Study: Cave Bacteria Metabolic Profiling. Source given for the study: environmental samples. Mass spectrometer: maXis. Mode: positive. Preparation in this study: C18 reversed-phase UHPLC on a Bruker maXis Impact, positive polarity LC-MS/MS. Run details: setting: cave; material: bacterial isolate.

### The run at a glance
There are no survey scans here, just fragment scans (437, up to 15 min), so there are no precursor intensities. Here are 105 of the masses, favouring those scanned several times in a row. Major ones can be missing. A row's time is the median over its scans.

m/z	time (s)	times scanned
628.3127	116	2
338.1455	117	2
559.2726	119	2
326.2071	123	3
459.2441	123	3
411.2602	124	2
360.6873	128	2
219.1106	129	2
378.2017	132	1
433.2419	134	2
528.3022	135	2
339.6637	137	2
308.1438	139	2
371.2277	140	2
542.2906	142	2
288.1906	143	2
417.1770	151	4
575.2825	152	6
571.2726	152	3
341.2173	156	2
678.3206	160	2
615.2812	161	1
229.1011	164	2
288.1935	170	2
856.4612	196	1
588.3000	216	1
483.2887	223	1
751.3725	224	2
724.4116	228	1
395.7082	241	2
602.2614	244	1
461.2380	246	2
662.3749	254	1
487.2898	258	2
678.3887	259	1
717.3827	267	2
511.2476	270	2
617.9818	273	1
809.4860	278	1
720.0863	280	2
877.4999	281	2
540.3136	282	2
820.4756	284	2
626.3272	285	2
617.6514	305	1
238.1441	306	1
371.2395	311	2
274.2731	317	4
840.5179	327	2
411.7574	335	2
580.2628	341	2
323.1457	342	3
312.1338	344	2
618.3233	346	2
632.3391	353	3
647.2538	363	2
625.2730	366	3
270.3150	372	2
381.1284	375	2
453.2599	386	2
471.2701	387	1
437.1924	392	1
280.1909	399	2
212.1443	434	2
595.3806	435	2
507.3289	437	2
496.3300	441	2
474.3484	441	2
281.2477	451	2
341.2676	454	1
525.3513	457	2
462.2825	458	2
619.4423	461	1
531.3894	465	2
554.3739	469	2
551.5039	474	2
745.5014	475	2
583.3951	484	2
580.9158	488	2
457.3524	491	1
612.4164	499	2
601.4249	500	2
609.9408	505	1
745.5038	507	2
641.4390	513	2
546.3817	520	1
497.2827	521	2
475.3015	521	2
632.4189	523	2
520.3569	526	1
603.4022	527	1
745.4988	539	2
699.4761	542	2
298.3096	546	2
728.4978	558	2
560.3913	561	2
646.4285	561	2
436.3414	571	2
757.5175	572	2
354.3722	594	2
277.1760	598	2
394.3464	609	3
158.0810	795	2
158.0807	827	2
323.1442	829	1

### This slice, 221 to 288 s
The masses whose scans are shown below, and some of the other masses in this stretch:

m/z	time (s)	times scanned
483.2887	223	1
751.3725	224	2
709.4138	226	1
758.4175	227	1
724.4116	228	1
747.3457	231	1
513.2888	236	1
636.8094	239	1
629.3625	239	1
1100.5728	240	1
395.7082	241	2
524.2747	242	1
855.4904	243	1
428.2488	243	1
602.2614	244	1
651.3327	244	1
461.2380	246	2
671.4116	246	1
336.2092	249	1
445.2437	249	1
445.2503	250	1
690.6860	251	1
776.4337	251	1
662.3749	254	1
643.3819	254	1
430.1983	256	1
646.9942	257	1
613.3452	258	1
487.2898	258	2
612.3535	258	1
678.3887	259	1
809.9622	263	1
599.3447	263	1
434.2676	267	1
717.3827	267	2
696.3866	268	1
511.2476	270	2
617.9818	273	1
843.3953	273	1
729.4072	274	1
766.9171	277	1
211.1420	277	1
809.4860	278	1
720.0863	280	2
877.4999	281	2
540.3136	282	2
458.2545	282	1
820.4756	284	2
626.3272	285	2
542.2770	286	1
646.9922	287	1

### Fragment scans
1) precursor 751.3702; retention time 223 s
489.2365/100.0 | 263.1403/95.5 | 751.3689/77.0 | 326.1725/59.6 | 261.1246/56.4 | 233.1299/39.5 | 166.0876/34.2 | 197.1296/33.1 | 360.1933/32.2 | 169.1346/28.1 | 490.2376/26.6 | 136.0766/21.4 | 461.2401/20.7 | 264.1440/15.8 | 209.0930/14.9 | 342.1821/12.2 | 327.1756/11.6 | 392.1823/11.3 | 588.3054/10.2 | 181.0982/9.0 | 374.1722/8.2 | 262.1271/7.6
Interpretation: [M+H]+ of C38H50N6O10; probably CC(C)C(NC(=O)C1CCCN1C(=O)C(N)Cc1ccc(O)cc1)C(=O)NC(CCC(=O)O)C(=O)N1CCCC1C(=O)NC(Cc1ccccc1)C(=O)O or a near isomer. Estimated probability 0.78. Likely class: Carboxylic acids and derivatives.
Peak assignments:
136.0766 C8H10NO+
166.0876 C9H12NO2+
169.1346 C9H17N2O+
181.0982 C9H13N2O2+
197.1296 C10H17N2O2+
209.0930 C10H13N2O3+
751.3689 C38H51N6O10+ precursor

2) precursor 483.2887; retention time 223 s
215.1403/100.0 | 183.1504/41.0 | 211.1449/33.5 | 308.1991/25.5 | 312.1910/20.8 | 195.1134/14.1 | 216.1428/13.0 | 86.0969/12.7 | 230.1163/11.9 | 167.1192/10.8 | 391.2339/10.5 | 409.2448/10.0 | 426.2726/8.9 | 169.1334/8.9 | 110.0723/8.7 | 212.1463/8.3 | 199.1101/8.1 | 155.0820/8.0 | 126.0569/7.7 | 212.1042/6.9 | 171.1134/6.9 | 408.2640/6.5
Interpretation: Ranked ion formulas (unconfirmed): C25H43N2O5S+, score 0.11. Low-mass fragments fit 126.0569 C6H8NO2+, 86.0969 C5H12N+.

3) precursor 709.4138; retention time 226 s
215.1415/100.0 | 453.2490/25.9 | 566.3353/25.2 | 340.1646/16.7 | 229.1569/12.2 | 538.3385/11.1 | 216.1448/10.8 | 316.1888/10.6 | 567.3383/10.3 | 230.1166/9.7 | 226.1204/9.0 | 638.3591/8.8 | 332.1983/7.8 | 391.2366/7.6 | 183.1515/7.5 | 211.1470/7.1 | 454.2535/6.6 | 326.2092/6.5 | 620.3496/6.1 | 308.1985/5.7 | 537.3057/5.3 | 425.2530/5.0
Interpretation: No confident match or formula.

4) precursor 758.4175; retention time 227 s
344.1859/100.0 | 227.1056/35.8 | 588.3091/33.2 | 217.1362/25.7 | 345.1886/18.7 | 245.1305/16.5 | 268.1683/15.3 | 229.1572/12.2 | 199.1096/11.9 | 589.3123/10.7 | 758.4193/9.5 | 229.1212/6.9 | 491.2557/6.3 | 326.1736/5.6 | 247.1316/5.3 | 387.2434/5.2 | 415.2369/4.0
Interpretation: Best ion formula, uncertain: C37H56N7O10+. A better scan would help confirm this. Estimated probability 0.60.
Peak assignments:
217.1362 C13H17N2O+
Ranked candidates for C37H55N7O10 [M+H]+:
0.12 CC(NC(=O)C(N)C(C)C)C(=O)N1CCCC1C(=O)NC(Cc1ccccc1)C(=O)N1CCCC1C(=O)NC(CCC(=O)O)C(=O)NC(C(=O)O)C(C)C (in silico)
0.88 none of these

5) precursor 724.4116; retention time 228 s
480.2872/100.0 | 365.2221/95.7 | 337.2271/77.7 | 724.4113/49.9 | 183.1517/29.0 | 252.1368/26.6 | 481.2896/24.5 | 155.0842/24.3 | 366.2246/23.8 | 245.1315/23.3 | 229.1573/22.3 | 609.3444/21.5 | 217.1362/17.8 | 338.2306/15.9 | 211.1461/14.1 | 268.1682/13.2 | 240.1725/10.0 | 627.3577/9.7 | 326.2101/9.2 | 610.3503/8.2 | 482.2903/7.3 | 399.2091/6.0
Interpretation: Best ion formula, uncertain: C37H54N7O8+. A better scan would help confirm this. Estimated probability 0.51.
Peak assignments:
155.0842 C12H11+
217.1362 C13H17N2O+
724.4113 C37H54N7O8+ precursor

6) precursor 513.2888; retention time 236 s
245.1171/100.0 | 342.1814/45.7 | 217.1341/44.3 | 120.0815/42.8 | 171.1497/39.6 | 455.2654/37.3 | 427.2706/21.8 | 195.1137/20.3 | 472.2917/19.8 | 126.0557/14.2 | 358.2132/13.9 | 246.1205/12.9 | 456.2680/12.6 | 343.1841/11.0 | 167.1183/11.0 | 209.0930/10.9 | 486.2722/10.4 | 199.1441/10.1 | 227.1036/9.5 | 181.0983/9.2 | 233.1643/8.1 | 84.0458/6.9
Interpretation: Low-mass fragments fit 84.0458 C4H6NO+.

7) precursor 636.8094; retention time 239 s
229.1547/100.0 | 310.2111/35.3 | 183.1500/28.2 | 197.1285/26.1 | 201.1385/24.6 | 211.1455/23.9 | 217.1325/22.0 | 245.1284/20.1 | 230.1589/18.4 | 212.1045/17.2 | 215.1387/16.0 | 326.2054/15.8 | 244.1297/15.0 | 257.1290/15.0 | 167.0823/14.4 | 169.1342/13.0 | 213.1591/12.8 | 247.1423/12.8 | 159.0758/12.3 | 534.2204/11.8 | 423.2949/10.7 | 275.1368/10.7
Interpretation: Unknown.

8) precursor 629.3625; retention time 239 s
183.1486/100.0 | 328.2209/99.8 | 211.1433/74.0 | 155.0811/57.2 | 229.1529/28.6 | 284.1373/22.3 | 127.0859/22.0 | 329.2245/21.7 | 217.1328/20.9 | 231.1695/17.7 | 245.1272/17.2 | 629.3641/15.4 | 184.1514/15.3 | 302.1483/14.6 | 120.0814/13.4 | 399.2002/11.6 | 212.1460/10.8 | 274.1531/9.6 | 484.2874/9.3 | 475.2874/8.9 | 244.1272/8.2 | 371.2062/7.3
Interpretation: Tentatively CCC(C)C(NC(=O)C1CCCN1C(=O)C(Cc1ccccc1)NC(=O)C1CCCN1C(=O)CN)C(=O)NC(C(=O)O)C(C)C or a related isomer (C32H48N6O7, [M+H]+). Estimated probability 0.52. Likely class: Polypeptides.
Peak assignments:
120.0814 C8H10N+
127.0859 C6H11N2O+
155.0811 C7H11N2O2+
183.1486 C10H19N2O+
211.1433 C11H19N2O2+
217.1328 C13H17N2O+
229.1529 C11H21N2O3+
231.1695 C11H23N2O3+
484.2874 C26H38N5O4+
629.3641 C32H49N6O7+ precursor
Ranked candidates for C32H48N6O7 [M+H]+:
0.42 CCC(C)C(NC(=O)C1CCCN1C(=O)C(Cc1ccccc1)NC(=O)C1CCCN1C(=O)CN)C(=O)NC(C(=O)O)C(C)C
0.07 CC(C)CC(NC(=O)C1CCCN1C(=O)C(Cc1ccccc1)NC(=O)C1CCCN1C(=O)CN)C(=O)NC(C(=O)O)C(C)C (in silico)
0.51 none of these

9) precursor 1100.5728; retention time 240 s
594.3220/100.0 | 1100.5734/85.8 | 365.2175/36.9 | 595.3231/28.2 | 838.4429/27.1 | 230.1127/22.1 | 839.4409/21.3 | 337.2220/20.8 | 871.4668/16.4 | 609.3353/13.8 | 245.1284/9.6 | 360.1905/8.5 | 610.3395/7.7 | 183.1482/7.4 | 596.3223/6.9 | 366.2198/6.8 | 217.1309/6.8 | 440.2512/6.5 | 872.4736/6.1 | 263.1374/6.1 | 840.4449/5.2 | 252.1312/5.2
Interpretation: Ion formula C55H78N11O13+; adduct and structure open. Estimated probability 0.98. Likely class: Carboxylic acids and derivatives.
Peak assignments:
183.1482 C10H19N2O+
217.1309 C8H17N4O3+
1100.5734 C55H78N11O13+ precursor

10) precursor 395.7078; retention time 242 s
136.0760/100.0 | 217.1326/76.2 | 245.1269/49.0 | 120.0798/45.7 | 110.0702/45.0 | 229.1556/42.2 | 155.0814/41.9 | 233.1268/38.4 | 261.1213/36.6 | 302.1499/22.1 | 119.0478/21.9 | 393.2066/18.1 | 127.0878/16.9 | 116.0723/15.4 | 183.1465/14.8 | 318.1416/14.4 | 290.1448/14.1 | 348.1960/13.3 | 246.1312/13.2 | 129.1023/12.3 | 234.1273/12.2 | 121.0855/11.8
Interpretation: Low-mass fragments fit 116.0723 C5H10NO2+.

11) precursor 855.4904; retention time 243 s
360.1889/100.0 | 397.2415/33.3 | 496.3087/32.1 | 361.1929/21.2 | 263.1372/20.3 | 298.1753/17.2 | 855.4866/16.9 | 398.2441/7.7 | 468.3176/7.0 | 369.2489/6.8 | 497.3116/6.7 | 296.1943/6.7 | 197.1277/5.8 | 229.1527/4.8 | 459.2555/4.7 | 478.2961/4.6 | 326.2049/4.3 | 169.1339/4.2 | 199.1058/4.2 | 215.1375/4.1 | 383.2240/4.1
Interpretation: Tentatively CC(C)C(NC(=O)C(NC(=O)C1CCCN1C(=O)C(N)C(C)O)C(C)C)C(=O)NC(C(=O)N1CCCC1C(=O)N1CCCC1C(=O)NC(Cc1ccccc1)C(=O)O)C(C)C or a related isomer (C43H66N8O10, [M+H]+). Estimated probability 0.59. Likely class: Polypeptides.
Peak assignments:
169.1339 C9H17N2O+

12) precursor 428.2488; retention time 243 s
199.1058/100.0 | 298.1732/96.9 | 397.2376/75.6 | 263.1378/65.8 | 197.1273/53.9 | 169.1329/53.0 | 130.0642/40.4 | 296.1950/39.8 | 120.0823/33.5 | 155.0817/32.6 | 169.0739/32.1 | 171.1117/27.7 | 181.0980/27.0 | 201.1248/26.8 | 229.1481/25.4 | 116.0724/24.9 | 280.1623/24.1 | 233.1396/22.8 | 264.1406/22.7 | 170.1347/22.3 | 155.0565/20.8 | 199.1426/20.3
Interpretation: Best ion formula, uncertain: C19H34N5O6+. This spectrum alone may not be enough to confirm it. Estimated probability 0.56.
Peak assignments:
116.0724 C5H10NO2+
120.0823 C8H10N+
130.0642 C9H8N+
155.0817 C7H11N2O2+
169.1329 C9H17N2O+
181.0980 C9H13N2O2+
201.1248 C9H17N2O3+
280.1623 C9H22N5O5+

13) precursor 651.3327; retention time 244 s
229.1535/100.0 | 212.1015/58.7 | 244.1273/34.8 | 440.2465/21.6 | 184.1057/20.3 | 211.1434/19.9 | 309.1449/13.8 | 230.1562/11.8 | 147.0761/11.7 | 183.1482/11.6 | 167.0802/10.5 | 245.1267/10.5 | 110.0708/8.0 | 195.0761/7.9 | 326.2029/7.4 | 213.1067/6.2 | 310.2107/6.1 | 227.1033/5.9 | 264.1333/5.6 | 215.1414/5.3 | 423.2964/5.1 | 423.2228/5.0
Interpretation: C30H47N6O10+; most likely C30H46N6O10 as [M+H]+. No structure assigned. A better scan would help confirm this. Estimated probability 0.81.
Peak assignments:
110.0708 C5H8N3+
147.0761 C5H11N2O3+
183.1482 C10H19N2O+
195.0761 C9H11N2O3+
211.1434 C11H19N2O2+
229.1535 C11H21N2O3+
326.2029 C11H28N5O6+

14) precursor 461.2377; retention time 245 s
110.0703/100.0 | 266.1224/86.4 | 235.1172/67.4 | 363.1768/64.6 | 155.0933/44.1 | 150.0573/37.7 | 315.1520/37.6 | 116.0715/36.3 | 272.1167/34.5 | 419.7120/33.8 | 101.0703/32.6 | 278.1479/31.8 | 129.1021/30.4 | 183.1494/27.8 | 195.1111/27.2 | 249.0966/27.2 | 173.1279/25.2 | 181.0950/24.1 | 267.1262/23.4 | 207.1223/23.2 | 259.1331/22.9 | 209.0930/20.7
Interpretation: Low-mass fragments fit 116.0715 C5H10NO2+, 101.0703 C4H9N2O+.

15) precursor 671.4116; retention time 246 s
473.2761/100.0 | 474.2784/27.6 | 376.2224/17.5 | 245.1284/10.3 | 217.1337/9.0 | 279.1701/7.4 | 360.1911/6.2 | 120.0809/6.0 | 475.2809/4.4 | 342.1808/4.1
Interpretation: Tentatively CC(C)CC(NC(=O)C(Cc1ccccc1)NC(=O)C1CCCN1C(=O)C1CCCN1C(=O)C(NC(=O)C(N)C(C)C)C(C)C)C(=O)O or a related isomer (C35H54N6O7, [M+H]+). Estimated probability 0.58. Likely class: Polypeptides.
Peak assignments:
120.0809 C8H10N+
217.1337 C13H17N2O+
245.1284 C14H17N2O2+
279.1701 C15H23N2O3+

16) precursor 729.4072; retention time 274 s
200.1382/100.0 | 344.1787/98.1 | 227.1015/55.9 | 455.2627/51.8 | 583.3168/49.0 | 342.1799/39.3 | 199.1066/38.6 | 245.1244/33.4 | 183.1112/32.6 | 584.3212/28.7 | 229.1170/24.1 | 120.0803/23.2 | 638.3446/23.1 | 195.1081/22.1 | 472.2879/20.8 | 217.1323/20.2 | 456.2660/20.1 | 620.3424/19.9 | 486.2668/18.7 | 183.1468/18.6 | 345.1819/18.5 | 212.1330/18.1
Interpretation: Mass differences fit C3H9NO2 to 638.3446.

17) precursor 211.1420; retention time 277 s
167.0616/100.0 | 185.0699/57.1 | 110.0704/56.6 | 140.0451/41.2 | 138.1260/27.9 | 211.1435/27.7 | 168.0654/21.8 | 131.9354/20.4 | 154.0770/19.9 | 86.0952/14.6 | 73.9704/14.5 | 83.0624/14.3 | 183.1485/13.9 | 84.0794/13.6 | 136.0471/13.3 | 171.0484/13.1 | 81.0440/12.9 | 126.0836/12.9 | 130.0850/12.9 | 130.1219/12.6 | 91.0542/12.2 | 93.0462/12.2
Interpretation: Ion formula C11H19N2O2+; adduct and structure open. A better scan would help confirm this. Some main peaks are unassigned, so the spectrum may be mixed.

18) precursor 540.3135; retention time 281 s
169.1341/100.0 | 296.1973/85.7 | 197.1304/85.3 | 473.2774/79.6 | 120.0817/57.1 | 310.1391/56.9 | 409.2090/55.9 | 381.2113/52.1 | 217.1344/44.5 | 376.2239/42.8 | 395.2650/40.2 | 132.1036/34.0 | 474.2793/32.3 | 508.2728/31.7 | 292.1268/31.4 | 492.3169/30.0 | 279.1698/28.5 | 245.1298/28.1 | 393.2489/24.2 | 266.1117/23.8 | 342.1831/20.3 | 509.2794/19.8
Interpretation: Low-mass fragments fit 132.1036 C6H14NO2+.

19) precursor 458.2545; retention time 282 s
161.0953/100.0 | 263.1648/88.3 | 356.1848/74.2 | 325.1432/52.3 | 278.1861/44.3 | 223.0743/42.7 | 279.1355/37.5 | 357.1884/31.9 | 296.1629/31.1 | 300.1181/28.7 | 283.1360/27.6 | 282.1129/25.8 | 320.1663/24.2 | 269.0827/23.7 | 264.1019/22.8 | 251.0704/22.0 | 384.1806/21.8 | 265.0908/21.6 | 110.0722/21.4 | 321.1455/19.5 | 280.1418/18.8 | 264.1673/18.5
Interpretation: C26H36NO6+; most likely C26H35NO6 as [M+H]+. No structure assigned. Estimated probability 0.88.
Peak assignments:
161.0953 C11H13O+
223.0743 C15H11O2+
251.0704 C16H11O3+
263.1648 C16H23O3+
269.0827 C16H13O4+
279.1355 C19H19O2+
282.1129 C17H16NO3+
283.1360 C18H19O3+
296.1629 C19H22NO2+
325.1432 C20H21O4+
356.1848 C21H26NO4+
384.1806 C22H26NO5+ (loss of C4H10O)

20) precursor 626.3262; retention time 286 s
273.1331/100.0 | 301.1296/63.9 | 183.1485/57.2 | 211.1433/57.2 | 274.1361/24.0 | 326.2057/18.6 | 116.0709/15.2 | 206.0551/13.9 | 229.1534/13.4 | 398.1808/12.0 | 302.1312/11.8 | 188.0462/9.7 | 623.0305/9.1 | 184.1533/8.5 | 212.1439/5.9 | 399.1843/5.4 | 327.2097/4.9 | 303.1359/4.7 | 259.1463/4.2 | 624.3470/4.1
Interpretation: C31H44N7O7+; most likely C31H43N7O7 as [M+H]+. No structure assigned. Estimated probability 0.84.
Peak assignments:
116.0709 C5H10NO2+
183.1485 C10H19N2O+
188.0462 C9H6N3O2+
206.0551 C9H8N3O3+
211.1433 C11H19N2O2+
229.1534 C11H21N2O3+

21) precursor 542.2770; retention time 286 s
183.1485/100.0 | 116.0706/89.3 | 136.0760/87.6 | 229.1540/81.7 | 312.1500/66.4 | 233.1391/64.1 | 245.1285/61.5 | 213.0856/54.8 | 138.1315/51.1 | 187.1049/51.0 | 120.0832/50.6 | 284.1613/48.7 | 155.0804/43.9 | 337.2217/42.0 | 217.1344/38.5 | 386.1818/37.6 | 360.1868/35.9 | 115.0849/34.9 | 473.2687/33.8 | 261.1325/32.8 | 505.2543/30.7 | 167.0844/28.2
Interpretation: Low-mass fragments fit 116.0706 C5H10NO2+, 115.0849 C5H11N2O+.

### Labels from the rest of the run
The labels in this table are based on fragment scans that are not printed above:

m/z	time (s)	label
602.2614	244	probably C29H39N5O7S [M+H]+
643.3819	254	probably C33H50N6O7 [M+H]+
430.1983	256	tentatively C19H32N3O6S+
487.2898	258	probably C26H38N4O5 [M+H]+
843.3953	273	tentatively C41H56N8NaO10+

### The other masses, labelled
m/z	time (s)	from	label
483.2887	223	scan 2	not assigned
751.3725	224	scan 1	likely CC(C)C(NC(=O)C1CCCN1C(=O)C(N)Cc1ccc(O)cc1)C(=O)NC(CCC(=O)O)C(=O)N1CCCC1C(=O)NC(Cc1ccccc1)C(=O)O or an isomer, C38H50N6O10 [M+H]+
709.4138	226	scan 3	not assigned
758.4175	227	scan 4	tentatively C37H56N7O10+
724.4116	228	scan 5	tentatively C37H54N7O8+
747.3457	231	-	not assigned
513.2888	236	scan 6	not assigned
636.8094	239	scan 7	not assigned
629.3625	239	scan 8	tentatively CCC(C)C(NC(=O)C1CCCN1C(=O)C(Cc1ccccc1)NC(=O)C1CCCN1C(=O)CN)C(=O)NC(C(=O)O)C(C)C or an isomer, C32H48N6O7 [M+H]+
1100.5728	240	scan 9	C55H78N11O13+
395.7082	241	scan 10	not assigned
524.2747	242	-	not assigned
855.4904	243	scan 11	tentatively CC(C)C(NC(=O)C(NC(=O)C1CCCN1C(=O)C(N)C(C)O)C(C)C)C(=O)NC(C(=O)N1CCCC1C(=O)N1CCCC1C(=O)NC(Cc1ccccc1)C(=O)O)C(C)C or an isomer, C43H66N8O10 [M+H]+
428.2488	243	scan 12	tentatively C19H34N5O6+
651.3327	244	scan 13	probably C30H46N6O10 [M+H]+
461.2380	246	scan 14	not assigned
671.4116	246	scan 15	tentatively CC(C)CC(NC(=O)C(Cc1ccccc1)NC(=O)C1CCCN1C(=O)C1CCCN1C(=O)C(NC(=O)C(N)C(C)C)C(C)C)C(=O)O or an isomer, C35H54N6O7 [M+H]+
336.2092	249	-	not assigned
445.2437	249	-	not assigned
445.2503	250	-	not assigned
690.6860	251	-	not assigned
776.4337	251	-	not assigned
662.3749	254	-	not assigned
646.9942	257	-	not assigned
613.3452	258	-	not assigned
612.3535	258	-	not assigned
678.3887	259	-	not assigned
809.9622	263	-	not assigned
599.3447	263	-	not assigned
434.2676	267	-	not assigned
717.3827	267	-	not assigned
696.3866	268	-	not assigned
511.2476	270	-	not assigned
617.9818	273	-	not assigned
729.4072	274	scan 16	not assigned
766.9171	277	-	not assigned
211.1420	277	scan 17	probably C11H19N2O2+ (the spectrum may be mixed)
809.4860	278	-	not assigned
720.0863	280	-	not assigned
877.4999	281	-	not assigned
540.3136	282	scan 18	not assigned
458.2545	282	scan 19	probably C26H35NO6 [M+H]+
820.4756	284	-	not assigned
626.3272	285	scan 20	probably C31H43N7O7 [M+H]+
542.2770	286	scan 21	not assigned
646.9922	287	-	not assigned